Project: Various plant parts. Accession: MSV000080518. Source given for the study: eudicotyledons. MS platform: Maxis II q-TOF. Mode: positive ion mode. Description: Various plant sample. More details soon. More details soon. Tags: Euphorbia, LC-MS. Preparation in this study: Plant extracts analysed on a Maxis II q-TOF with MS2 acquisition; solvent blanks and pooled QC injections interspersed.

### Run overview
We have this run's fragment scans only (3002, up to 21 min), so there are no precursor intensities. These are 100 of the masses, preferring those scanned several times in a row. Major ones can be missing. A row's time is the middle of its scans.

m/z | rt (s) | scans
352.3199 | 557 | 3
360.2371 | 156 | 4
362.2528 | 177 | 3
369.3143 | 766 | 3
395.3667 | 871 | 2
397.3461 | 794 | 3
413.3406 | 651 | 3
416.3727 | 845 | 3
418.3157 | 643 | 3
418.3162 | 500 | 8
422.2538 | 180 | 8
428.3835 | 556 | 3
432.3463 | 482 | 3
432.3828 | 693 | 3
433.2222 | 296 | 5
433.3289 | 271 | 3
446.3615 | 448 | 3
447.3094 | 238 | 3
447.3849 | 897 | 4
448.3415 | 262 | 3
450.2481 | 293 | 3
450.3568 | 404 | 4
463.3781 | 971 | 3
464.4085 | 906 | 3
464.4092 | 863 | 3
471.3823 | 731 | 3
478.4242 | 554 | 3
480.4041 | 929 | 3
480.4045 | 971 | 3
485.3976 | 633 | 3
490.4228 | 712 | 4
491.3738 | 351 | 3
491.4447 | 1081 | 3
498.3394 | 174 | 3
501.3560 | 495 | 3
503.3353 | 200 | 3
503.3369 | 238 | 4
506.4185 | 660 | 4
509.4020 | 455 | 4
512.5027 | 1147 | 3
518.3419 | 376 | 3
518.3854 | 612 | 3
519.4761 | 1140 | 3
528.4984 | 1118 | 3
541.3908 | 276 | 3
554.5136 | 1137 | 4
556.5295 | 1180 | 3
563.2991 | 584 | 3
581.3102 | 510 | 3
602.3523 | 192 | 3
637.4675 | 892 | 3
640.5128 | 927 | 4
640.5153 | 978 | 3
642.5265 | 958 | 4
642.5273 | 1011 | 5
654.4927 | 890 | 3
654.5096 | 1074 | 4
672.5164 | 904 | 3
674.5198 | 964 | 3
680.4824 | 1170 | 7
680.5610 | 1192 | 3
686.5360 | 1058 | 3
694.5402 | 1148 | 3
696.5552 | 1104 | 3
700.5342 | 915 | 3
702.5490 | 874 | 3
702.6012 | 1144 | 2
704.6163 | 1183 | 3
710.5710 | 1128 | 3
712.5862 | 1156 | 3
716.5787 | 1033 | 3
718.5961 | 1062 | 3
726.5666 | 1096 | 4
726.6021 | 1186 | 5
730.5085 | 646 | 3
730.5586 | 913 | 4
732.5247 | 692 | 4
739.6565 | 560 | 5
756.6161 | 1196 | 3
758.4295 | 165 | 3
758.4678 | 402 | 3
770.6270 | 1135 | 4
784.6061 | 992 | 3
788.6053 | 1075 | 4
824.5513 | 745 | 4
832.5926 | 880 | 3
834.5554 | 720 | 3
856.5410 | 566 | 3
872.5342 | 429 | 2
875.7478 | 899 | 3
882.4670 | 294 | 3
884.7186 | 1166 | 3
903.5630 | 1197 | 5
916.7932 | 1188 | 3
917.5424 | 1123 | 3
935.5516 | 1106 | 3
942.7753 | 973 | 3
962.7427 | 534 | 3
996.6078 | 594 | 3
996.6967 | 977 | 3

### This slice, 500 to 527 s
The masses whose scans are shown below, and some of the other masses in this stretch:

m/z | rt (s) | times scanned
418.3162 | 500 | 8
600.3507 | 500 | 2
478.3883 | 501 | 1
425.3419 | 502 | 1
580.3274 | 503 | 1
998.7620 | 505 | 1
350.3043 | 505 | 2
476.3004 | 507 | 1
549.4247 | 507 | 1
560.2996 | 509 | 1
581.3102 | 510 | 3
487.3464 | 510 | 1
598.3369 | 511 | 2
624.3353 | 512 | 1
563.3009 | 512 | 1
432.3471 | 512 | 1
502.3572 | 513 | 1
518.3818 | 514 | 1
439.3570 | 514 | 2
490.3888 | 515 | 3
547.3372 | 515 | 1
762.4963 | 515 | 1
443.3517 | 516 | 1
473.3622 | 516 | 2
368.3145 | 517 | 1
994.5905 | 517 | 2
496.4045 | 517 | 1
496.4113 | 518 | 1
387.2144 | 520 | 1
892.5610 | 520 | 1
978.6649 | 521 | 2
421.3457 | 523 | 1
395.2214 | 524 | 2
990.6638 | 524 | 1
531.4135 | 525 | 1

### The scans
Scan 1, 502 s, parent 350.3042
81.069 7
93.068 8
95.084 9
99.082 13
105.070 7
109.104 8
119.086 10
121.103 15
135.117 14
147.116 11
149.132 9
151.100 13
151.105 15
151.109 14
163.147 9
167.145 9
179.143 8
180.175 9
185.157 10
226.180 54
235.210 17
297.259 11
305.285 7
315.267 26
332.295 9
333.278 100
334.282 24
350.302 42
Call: Composition C22H40NO2+; not identified further. Confidence 0.99.
Assigned peaks: m/z 81.069 C6H9+; m/z 93.068 C7H9+; m/z 95.084 C7H11+; m/z 99.082 C6H11O+; m/z 105.070 C8H9+; m/z 119.086 C9H11+; m/z 179.143 C12H19O+ loss of C10H21NO; m/z 180.175 C12H22N+ loss of C10H18O2; m/z 226.180 C13H24NO2+ loss of C9H16; m/z 297.259 C22H33+ loss of 2 H2O + NH3; m/z 305.285 C21H37O+ loss of CH3NO; m/z 315.267 C22H35O+ loss of H2O + NH3; m/z 332.295 C22H38NO+ loss of H2O; m/z 333.278 C22H37O2+ loss of NH3; m/z 350.302 precursor

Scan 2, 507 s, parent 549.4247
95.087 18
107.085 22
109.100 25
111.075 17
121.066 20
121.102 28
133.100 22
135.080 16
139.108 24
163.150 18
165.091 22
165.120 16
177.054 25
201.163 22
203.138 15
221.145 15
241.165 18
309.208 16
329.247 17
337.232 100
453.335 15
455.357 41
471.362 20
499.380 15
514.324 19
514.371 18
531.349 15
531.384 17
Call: Composition C32H57N2O5+; not identified further. This ion alone may not settle the call. Confidence 0.96.
Assigned peaks: m/z 95.087 C7H11+; m/z 107.085 C8H11+; m/z 109.100 C8H13+; m/z 121.066 C8H9O+; m/z 135.080 C9H11O+; m/z 165.091 C10H13O2+; m/z 177.054 C10H9O3+; m/z 201.163 C15H21+; m/z 203.138 C9H19N2O3+; m/z 309.208 C18H29O4+; m/z 329.247 C22H33O2+; m/z 471.362 C29H47N2O3+

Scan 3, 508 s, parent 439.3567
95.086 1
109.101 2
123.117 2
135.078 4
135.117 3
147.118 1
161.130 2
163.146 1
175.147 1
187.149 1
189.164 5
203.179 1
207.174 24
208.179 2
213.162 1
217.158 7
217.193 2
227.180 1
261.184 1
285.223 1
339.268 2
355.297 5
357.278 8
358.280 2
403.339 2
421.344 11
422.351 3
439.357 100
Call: Composition C30H47O2+; not identified further. Confidence 1.00.
Assigned peaks: m/z 95.086 C7H11+; m/z 109.101 C8H13+; m/z 135.078 C9H11O+; m/z 187.149 C14H19+; m/z 189.164 C14H21+; m/z 203.179 C15H23+; m/z 207.174 C14H23O+; m/z 213.162 C16H21+; m/z 217.158 C15H21O+; m/z 217.193 C16H25+; m/z 227.180 C17H23+; m/z 261.184 C17H25O2+ loss of C13H22; m/z 285.223 C20H29O+ loss of C10H18O; m/z 339.268 C24H35O+ loss of C6H12O; m/z 355.297 C25H39O+ loss of C5H8O; m/z 357.278 C24H37O2+ loss of C6H10; m/z 403.339 C30H43+ loss of 2 H2O; m/z 421.344 C30H45O+ loss of H2O; m/z 439.357 precursor

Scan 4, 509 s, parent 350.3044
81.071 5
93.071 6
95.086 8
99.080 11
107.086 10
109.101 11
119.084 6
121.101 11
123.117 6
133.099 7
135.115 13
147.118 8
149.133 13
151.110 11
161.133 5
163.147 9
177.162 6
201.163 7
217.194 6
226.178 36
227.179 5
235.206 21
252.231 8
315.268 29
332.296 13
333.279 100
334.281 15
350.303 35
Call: Composition C22H40NO2+; not identified further. Confidence 0.99.
Assigned peaks: m/z 81.071 C6H9+; m/z 93.071 C7H9+; m/z 95.086 C7H11+; m/z 99.080 C6H11O+; m/z 107.086 C8H11+; m/z 109.101 C8H13+; m/z 119.084 C9H11+; m/z 151.110 C10H15O+ loss of C12H25NO; m/z 177.162 C13H21+ loss of C9H19NO2; m/z 217.194 C16H25+ loss of C6H15NO2; m/z 226.178 C13H24NO2+ loss of C9H16; m/z 235.206 C16H27O+ loss of C6H13NO; m/z 252.231 C16H30NO+ loss of C6H10O; m/z 315.268 C22H35O+ loss of H2O + NH3; m/z 332.296 C22H38NO+ loss of H2O; m/z 333.279 C22H37O2+ loss of NH3; m/z 350.303 precursor

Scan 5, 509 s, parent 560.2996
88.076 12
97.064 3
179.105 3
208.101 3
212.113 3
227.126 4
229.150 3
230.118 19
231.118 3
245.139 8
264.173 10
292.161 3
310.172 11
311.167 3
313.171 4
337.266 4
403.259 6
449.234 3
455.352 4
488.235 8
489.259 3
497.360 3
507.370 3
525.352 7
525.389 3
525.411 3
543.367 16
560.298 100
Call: Low-mass fragments fit 88.076 C4H10NO+.

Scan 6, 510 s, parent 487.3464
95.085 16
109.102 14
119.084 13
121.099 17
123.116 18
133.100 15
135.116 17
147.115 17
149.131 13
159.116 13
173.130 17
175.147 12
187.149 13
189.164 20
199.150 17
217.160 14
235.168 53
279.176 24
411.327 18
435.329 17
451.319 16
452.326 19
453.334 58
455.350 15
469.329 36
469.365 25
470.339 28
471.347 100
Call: Tentative composition C30H47O5+. A better scan would help confirm this. Confidence 0.80.
Assigned peaks: m/z 95.085 C7H11+; m/z 109.102 C8H13+; m/z 119.084 C9H11+; m/z 173.130 C13H17+; m/z 187.149 C14H19+; m/z 189.164 C14H21+; m/z 199.150 C15H19+; m/z 217.160 C15H21O+; m/z 235.168 C15H23O2+; m/z 411.327 C28H43O2+ loss of C2H4O3; m/z 451.319 C30H43O3+ loss of 2 H2O; m/z 469.329 C30H45O4+ loss of H2O

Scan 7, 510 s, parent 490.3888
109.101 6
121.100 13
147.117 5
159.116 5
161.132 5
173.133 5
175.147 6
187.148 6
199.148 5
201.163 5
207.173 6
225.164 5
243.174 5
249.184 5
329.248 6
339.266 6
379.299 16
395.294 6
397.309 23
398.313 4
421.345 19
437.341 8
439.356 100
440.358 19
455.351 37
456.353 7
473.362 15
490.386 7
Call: Likely formula C30H48O4 ([M+NH4]+, ion C30H52NO4+).

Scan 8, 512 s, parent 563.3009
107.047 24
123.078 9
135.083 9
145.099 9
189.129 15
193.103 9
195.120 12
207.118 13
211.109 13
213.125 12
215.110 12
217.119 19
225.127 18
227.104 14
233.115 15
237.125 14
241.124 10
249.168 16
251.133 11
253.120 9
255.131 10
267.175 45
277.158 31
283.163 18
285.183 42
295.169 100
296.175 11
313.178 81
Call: Tentative composition C34H43O7+. Confidence 0.59.
Assigned peaks: m/z 107.047 C7H7O+; m/z 145.099 C11H13+; m/z 189.129 C13H17O+; m/z 207.118 C16H15+; m/z 213.125 C15H17O+; m/z 225.127 C16H17O+; m/z 227.104 C15H15O2+; m/z 233.115 C14H17O3+; m/z 237.125 C17H17O+; m/z 241.124 C16H17O2+; m/z 249.168 C12H25O5+; m/z 253.120 C17H17O2+; m/z 267.175 C19H23O+; m/z 277.158 C20H21O+; m/z 285.183 C19H25O2+; m/z 295.169 C20H23O2+; m/z 313.178 C20H25O3+

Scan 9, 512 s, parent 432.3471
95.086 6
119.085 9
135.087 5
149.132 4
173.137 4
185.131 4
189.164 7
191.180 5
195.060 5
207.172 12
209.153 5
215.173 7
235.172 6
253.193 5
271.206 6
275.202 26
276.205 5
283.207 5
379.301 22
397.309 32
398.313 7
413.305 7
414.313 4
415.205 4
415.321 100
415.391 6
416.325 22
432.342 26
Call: Likely formula C27H42O3 ([M+NH4]+, ion C27H46NO3+). Confidence 0.93.
Assigned peaks: m/z 95.086 C7H11+; m/z 119.085 C9H11+; m/z 185.131 C14H17+; m/z 189.164 C14H21+; m/z 191.180 C14H23+; m/z 207.172 C14H23O+; m/z 209.153 C13H21O2+; m/z 271.206 C19H27O+ loss of C8H19NO2; m/z 275.202 C18H27O2+ loss of C9H19NO; m/z 379.301 C27H39O+ loss of 2 H2O + NH3; m/z 397.309 C27H41O2+ loss of H2O + NH3; m/z 415.321 C27H43O3+ loss of NH3; m/z 432.342 precursor

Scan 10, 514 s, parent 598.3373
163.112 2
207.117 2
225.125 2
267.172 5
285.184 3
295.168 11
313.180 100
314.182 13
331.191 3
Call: Tentative composition C34H48NO8+. Confidence 0.68.
Assigned peaks: m/z 267.172 C19H23O+; m/z 295.168 C20H23O2+; m/z 313.180 C20H25O3+

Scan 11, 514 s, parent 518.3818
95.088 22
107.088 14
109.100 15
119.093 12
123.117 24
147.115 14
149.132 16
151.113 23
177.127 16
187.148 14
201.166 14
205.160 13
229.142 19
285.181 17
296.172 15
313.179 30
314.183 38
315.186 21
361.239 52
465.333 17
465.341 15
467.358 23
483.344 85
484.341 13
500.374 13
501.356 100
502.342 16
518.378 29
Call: Tentative composition C31H52NO5+. Confidence 0.80.
Assigned peaks: m/z 109.100 C8H13+; m/z 151.113 C10H15O+; m/z 177.127 C12H17O+; m/z 187.148 C14H19+; m/z 201.166 C15H21+; m/z 205.160 C14H21O+; m/z 229.142 C12H21O4+; m/z 361.239 C22H33O4+ loss of C9H19NO; m/z 465.333 C31H45O3+ loss of 2 H2O + NH3; m/z 465.341 C31H45O3+ loss of 2 H2O + NH3; m/z 483.344 C31H47O4+ loss of H2O + NH3; m/z 484.341 C30H46NO4+; m/z 500.374 C31H50NO4+ loss of H2O; m/z 501.356 C31H49O5+ loss of NH3; m/z 518.378 precursor

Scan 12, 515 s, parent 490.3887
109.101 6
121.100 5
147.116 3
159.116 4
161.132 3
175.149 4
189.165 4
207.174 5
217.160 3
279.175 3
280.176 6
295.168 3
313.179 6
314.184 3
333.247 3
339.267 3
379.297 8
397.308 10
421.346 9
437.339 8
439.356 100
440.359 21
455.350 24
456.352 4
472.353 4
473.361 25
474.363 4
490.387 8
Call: Composition C30H52NO4+; not identified further.

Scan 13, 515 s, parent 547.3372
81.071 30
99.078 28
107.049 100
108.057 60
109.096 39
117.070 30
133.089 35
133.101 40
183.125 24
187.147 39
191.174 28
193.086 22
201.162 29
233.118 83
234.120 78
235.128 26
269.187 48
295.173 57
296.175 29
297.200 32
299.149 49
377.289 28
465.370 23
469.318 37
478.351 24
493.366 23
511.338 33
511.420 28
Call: Composition C30H47N2O7+; not identified further. This ion alone may not settle the call. Confidence 0.94.
Assigned peaks: m/z 81.071 C6H9+; m/z 107.049 C7H7O+; m/z 117.070 C9H9+; m/z 187.147 C14H19+; m/z 191.174 C9H23N2O2+; m/z 193.086 C11H13O3+; m/z 233.118 C14H17O3+; m/z 235.128 C9H19N2O5+; m/z 295.173 C13H27O7+; m/z 297.200 C12H29N2O6+; m/z 299.149 C15H23O6+; m/z 377.289 C20H41O6+ loss of C10H6N2O; m/z 469.318 C26H45O7+ loss of C4H2N2

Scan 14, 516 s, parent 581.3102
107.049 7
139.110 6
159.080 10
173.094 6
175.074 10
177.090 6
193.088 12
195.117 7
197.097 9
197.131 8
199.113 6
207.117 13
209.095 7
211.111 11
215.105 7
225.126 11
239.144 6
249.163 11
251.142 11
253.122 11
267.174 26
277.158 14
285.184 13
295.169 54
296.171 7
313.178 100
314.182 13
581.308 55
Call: Tentative composition C34H45O8+. Confidence 0.72.
Assigned peaks: m/z 107.049 C7H7O+; m/z 139.110 C9H15O+; m/z 159.080 C11H11O+; m/z 173.094 C12H13O+; m/z 175.074 C11H11O2+; m/z 177.090 C11H13O2+; m/z 195.117 C15H15+; m/z 197.097 C14H13O+; m/z 197.131 C15H17+; m/z 199.113 C14H15O+; m/z 207.117 C16H15+; m/z 209.095 C15H13O+; m/z 211.111 C15H15O+; m/z 215.105 C14H15O2+; m/z 225.126 C16H17O+; m/z 239.144 C17H19O+; m/z 249.163 C19H21+; m/z 251.142 C18H19O+; m/z 253.122 C17H17O2+; m/z 267.174 C19H23O+; m/z 277.158 C20H21O+; m/z 285.184 C19H25O2+; m/z 295.169 C20H23O2+; m/z 313.178 C20H25O3+; m/z 581.308 precursor

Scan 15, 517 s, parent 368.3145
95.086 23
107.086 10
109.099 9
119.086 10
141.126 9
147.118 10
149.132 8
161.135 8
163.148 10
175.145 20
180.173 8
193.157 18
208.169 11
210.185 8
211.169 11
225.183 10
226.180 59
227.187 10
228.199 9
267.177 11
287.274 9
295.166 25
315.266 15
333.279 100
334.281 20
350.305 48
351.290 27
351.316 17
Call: Likely formula C22H41NO3 ([M+H]+, ion C22H42NO3+). Confidence 0.73.
Assigned peaks: m/z 95.086 C7H11+; m/z 107.086 C8H11+; m/z 119.086 C9H11+; m/z 141.126 C9H17O+; m/z 180.173 C12H22N+ loss of C10H20O3; m/z 193.157 C13H21O+ loss of C9H21NO2; m/z 208.169 C13H22NO+ loss of C9H20O2; m/z 210.185 C13H24NO+ loss of C9H18O2; m/z 211.169 C13H23O2+ loss of C9H19NO; m/z 225.183 C14H25O2+ loss of C8H17NO; m/z 226.180 C13H24NO2+ loss of C9H18O; m/z 287.274 C21H35+; m/z 315.266 C22H35O+ loss of 2 H2O + NH3; m/z 333.279 C22H37O2+ loss of H2O + NH3; m/z 350.305 C22H40NO2+ loss of H2O; m/z 351.290 C22H39O3+ loss of NH3

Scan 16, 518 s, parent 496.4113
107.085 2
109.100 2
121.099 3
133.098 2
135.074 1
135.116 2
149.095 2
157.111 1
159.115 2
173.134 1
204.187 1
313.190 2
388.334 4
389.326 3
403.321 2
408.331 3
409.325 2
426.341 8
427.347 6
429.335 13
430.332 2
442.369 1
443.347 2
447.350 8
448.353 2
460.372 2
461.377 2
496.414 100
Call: Precursor loses H2O + NH3 to 461.377. Tentative formulas, best first: C33H54NO2+, score 0.24; C28H54N3O4+, score 0.10.

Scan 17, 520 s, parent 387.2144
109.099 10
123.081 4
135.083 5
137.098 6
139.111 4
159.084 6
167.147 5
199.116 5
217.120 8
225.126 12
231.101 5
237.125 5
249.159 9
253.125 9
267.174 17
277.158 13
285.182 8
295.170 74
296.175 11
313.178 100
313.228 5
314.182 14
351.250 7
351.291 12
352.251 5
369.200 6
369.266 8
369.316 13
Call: Tentative formulas, best first: C21H32NaO5+, score 0.08.

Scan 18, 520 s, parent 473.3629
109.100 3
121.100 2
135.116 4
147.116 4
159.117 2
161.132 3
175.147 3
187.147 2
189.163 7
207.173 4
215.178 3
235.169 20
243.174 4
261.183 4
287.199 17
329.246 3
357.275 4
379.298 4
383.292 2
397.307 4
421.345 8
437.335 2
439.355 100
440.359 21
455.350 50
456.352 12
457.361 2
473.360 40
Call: Composition C30H49O4+; not identified further.

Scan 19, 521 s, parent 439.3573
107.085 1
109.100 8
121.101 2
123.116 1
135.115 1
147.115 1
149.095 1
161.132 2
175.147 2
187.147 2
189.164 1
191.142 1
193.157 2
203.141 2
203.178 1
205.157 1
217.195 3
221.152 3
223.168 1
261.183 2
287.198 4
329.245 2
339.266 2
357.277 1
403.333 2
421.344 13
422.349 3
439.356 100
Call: Composition C30H47O2+; not identified further. Confidence 1.00. Likely class: Prenol lipids.
Assigned peaks: m/z 107.085 C8H11+; m/z 109.100 C8H13+; m/z 149.095 C10H13O+; m/z 187.147 C14H19+; m/z 189.164 C14H21+; m/z 191.142 C13H19O+; m/z 193.157 C13H21O+; m/z 203.141 C14H19O+; m/z 203.178 C15H23+; m/z 205.157 C14H21O+; m/z 217.195 C16H25+; m/z 221.152 C14H21O2+; m/z 223.168 C14H23O2+; m/z 261.183 C17H25O2+ loss of C13H22; m/z 287.198 C19H27O2+ loss of C11H20; m/z 329.245 C22H33O2+ loss of C8H14; m/z 339.266 C24H35O+ loss of C6H12O; m/z 357.277 C24H37O2+ loss of C6H10; m/z 403.333 C30H43+ loss of 2 H2O; m/z 421.344 C30H45O+ loss of H2O; m/z 439.356 precursor

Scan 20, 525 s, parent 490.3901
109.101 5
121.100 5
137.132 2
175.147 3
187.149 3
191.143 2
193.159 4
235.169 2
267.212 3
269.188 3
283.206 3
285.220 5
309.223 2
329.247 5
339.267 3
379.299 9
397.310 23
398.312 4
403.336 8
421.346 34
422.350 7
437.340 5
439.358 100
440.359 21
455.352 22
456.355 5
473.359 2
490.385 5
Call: Likely formula C30H48O4 ([M+NH4]+, ion C30H52NO4+).

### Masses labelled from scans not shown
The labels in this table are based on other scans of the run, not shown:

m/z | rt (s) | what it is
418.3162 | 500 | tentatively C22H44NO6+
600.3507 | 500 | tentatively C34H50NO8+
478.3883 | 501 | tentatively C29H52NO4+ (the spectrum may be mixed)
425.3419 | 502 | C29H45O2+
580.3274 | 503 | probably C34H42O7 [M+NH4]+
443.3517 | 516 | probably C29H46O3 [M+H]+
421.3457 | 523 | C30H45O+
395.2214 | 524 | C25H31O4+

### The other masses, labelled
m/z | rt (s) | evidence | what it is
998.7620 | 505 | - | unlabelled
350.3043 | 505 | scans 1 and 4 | C22H40NO2+
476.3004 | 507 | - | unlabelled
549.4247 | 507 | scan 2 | probably C32H57N2O5+
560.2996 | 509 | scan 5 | unlabelled
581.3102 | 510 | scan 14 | tentatively C34H45O8+
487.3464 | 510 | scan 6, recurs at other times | tentatively C30H47O5+ (perhaps background, or a peak's tail)
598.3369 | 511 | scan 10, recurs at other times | tentatively C34H48NO8+ (perhaps background, or a peak's tail)
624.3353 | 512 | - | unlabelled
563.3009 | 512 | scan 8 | tentatively C34H43O7+
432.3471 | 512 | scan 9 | probably C27H42O3 [M+NH4]+
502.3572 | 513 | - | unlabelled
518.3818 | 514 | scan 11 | tentatively C31H52NO5+
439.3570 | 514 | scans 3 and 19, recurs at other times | C30H47O2+ (perhaps background, or a peak's tail)
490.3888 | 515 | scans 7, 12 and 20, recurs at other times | probably C30H48O4 [M+NH4]+ (perhaps background, or a peak's tail)
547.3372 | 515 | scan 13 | probably C30H47N2O7+
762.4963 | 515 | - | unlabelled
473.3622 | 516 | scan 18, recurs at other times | probably C30H49O4+ (perhaps background, or a peak's tail)
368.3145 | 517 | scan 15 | probably C22H41NO3 [M+H]+
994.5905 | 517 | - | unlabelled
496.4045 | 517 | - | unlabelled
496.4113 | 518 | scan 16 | unlabelled
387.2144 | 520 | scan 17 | unlabelled
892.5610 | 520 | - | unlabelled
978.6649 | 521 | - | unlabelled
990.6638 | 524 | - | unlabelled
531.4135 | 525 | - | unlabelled